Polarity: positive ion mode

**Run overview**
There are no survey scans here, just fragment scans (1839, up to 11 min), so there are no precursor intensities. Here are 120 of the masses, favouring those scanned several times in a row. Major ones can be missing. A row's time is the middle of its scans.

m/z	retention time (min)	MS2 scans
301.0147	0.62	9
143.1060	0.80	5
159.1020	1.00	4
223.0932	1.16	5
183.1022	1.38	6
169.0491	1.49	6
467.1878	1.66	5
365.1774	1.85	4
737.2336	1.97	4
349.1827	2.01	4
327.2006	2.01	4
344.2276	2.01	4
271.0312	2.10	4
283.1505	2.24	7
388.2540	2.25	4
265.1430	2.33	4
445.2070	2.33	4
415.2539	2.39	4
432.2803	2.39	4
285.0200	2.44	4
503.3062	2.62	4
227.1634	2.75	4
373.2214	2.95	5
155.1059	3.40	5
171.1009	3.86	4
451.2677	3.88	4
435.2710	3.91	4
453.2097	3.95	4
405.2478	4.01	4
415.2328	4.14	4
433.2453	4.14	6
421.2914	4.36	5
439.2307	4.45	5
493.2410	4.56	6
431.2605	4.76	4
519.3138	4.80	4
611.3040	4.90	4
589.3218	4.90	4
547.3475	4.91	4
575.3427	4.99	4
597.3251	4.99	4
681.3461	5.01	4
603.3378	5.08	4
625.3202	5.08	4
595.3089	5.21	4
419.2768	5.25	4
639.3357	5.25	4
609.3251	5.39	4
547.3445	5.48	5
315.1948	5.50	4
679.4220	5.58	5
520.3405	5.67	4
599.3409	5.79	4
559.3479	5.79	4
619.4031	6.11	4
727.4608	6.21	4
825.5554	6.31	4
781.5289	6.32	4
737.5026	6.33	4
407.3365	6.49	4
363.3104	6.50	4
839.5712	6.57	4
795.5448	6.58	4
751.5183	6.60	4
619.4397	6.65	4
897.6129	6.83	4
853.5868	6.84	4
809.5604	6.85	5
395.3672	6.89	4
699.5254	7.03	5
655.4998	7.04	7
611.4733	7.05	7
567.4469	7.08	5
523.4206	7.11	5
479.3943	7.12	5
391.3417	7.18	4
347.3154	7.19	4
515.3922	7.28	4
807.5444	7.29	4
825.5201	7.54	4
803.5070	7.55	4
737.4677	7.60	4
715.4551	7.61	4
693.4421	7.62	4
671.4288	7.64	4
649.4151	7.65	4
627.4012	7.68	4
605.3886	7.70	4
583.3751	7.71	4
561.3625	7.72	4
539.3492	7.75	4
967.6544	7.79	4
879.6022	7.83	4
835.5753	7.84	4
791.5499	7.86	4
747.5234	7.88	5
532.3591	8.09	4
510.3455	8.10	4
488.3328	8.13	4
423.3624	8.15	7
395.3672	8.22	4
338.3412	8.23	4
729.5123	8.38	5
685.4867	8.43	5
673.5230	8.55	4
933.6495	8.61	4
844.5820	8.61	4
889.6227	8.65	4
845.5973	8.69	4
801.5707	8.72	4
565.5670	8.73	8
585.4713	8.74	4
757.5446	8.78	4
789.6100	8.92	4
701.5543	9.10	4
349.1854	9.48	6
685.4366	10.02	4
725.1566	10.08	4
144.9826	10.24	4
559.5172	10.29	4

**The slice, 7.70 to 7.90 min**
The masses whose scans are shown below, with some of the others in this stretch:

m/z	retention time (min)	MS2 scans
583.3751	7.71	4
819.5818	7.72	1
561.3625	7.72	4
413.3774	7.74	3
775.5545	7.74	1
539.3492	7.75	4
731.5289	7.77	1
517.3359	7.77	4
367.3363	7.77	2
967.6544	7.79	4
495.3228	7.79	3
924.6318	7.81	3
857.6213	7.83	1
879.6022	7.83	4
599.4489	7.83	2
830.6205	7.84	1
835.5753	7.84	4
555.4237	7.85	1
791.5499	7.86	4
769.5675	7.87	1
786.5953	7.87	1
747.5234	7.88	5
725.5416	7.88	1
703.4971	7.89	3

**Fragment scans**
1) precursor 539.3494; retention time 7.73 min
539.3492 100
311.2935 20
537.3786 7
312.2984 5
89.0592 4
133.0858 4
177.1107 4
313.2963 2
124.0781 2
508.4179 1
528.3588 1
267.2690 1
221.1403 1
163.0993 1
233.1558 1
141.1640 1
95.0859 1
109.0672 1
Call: By mass alone: 133.0858 C6H13O3+, 89.0592 C4H9O2+.

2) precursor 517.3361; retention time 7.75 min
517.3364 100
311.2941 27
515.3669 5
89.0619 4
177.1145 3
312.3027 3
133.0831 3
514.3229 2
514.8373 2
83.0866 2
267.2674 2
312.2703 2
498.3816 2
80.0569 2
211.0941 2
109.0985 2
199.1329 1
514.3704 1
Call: Best ion formula, uncertain: C27H49O9+. This scan alone may not settle the call. Estimated probability 0.86.

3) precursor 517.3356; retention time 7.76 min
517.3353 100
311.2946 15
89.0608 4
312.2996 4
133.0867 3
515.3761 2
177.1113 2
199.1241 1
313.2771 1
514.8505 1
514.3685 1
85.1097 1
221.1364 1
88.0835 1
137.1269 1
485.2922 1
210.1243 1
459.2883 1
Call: Best ion formula, uncertain: C27H49O9+. This scan alone may not settle the call. Estimated probability 0.84.

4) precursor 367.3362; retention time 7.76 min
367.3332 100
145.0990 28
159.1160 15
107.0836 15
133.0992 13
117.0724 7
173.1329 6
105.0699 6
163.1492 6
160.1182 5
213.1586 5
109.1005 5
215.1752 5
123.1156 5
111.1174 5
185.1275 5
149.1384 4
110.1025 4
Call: The ion is C27H43+.

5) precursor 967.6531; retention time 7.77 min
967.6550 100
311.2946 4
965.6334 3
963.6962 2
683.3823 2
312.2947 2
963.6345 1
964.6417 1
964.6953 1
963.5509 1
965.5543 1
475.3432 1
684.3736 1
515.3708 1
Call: Best ion formula, uncertain: C48H96NaO17+. This ion alone may not settle the call.

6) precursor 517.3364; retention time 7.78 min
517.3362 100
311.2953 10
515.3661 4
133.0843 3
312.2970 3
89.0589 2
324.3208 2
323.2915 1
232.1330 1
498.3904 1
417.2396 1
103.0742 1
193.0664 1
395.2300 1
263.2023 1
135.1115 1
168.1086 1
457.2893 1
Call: Best ion formula, uncertain: C27H49O9+. This scan alone may not settle the call.

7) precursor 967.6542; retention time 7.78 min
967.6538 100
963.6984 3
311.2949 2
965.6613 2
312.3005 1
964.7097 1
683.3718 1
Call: Best ion formula, uncertain: C48H96NaO17+. This ion alone may not settle the call.

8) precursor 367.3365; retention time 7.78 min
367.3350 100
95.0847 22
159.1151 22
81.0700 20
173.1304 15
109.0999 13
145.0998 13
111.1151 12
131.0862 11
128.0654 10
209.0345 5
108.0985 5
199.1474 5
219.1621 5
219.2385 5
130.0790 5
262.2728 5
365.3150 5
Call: Best ion formula, uncertain: C27H43+.

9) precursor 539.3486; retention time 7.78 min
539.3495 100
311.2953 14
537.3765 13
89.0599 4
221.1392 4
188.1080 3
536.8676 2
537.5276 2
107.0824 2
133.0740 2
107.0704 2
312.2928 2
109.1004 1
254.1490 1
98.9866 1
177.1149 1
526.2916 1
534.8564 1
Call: By mass alone: 109.1004 C8H13+, 107.0704 C4H11O3+, 89.0599 C4H9O2+.

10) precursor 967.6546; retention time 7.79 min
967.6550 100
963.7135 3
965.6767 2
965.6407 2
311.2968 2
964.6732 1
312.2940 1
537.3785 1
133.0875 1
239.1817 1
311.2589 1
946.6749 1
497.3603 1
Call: Best ion formula, uncertain: C48H96NaO17+. This ion alone may not settle the call.

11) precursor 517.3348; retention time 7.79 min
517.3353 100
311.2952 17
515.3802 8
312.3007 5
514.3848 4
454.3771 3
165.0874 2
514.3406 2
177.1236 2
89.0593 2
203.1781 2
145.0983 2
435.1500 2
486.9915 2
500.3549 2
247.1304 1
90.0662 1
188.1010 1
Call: Best ion formula, uncertain: C27H49O9+. This scan alone may not settle the call.

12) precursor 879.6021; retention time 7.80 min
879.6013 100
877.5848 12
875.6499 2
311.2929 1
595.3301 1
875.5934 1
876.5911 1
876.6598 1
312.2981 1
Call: Best ion formula, uncertain: C44H88NaO15+. This ion alone may not settle the call.

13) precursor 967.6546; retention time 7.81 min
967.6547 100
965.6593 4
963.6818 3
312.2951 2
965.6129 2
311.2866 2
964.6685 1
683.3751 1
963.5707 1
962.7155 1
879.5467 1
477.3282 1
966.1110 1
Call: Best ion formula, uncertain: C48H96NaO17+. This ion alone may not settle the call.

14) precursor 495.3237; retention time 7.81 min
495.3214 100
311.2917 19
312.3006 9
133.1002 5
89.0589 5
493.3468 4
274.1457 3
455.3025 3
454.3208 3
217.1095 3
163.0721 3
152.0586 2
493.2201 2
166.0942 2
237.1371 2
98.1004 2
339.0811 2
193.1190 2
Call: By mass alone: 133.1002 C10H13+, 89.0589 C4H9O2+.

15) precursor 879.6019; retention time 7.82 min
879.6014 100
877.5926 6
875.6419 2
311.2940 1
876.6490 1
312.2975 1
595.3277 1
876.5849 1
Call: Best ion formula, uncertain: C44H88NaO15+. This ion alone may not settle the call.

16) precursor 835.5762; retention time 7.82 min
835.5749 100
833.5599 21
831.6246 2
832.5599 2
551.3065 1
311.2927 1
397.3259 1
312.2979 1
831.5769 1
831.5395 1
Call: Best ion formula, uncertain: C42H84NaO14+. This ion alone may not settle the call.

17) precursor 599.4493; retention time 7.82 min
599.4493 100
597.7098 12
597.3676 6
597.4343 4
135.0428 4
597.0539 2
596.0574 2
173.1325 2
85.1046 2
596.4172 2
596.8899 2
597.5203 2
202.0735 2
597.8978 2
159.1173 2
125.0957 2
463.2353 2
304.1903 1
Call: By mass alone: 173.1325 C13H17+, 125.0957 C8H13O+.

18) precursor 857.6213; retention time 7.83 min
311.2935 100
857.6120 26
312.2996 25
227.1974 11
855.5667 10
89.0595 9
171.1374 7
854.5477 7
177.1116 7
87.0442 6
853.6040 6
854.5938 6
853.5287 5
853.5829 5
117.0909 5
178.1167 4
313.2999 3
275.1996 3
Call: Best ion formula, uncertain: C44H89O15+. This scan alone may not settle the call. Estimated probability 0.72.
Ranked candidates for C44H88O15 [M+H]+:
CCCCCCCCCCCCCCCCCC(=O)OCCOCCOCCOCCOCCOCCOCCOCCOCCOCCOCCOCCOCCO (in silico): 12%
not listed: 88%

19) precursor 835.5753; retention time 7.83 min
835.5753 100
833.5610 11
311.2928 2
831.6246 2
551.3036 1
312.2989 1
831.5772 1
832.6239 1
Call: Best ion formula, uncertain: C42H84NaO14+. This ion alone may not settle the call.

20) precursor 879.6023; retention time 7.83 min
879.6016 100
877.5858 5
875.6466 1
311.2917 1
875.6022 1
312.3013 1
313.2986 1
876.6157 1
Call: Best ion formula, uncertain: C44H88NaO15+. This ion alone may not settle the call.

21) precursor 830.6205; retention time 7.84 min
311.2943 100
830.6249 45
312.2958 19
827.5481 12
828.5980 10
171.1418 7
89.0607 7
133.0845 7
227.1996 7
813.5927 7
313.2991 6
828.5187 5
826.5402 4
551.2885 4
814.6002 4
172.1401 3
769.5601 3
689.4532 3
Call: C42H88NO14+; most likely C42H84O14 as [M+NH4]+. No structure assigned. Estimated probability 0.82.
Ranked candidates for C42H84O14 [M+NH4]+:
CCCCCCCCCCCCCCCCCC(=O)OCCOCCOCCOCCOCCOCCOCCOCCOCCOCCOCCOCCO: 53%
CCCCCCCCC(CCCCCCCC)C(=O)OCCOCCOCCOCCOCCOCCOCCOCCOCCOCCOCCOCCO: 5%
not listed: 42%

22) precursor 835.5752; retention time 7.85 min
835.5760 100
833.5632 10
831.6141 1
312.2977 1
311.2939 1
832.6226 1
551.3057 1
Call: Comes out with scan 21, and together they fit one molecule, C42H84O14, as [M+NH4]+ there and [M+Na]+ here. The ion is then C42H84NaO14+.

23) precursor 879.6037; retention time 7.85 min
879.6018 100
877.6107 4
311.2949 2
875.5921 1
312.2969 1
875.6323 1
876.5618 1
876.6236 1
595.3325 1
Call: Best ion formula, uncertain: C44H88NaO15+. This ion alone may not settle the call.

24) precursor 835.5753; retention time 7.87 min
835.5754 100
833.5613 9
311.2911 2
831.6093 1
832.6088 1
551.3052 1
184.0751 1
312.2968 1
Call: Elutes with scan 21, and together they fit one molecule, C42H84O14, as [M+NH4]+ there and [M+Na]+ here. So this ion is probably C42H84NaO14+.

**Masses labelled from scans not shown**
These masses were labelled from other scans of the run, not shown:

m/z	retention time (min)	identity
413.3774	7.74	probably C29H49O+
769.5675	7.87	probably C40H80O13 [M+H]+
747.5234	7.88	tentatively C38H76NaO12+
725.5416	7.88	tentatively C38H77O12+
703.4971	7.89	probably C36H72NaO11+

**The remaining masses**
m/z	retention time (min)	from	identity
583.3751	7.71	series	probably a PEG-type polymer or detergent, one of a series with steps of C2H4O
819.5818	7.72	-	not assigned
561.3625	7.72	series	probably a PEG-type polymer or detergent, one of a series with steps of C2H4O
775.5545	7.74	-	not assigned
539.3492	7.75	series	probably a PEG-type polymer or detergent, one of a series with steps of C2H4O
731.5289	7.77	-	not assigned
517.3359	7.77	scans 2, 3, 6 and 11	tentatively C27H49O9+, in a PEG-type series, so probably a contaminant
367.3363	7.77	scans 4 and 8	probably C27H43+
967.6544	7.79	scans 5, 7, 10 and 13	tentatively C48H96NaO17+
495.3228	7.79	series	probably a PEG-type polymer or detergent, one of a series with steps of C2H4O
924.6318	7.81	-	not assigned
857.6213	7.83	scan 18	tentatively C44H89O15+
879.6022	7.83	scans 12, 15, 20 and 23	tentatively C44H88NaO15+
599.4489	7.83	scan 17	not assigned
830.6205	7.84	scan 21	probably C42H84O14 [M+NH4]+
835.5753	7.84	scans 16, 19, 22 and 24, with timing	probably [M+Na]+ of the molecule that gives 830.6205 (C42H84O14)
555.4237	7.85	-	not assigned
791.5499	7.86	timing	probably [M+Na]+ of the molecule that gives 769.5675 (C40H80O13)
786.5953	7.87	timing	probably [M+NH4]+ of the molecule that gives 769.5675 (C40H80O13)

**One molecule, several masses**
- At 7.84 min, 2 masses probably come from one molecule, C42H84O14: 830.6205 [M+NH4]+ and 835.5753 [M+Na]+.
- At 7.87 min, 3 masses probably come from one molecule, C40H80O13: 769.5675 [M+H]+, 791.5499 [M+Na]+ and 786.5953 [M+NH4]+.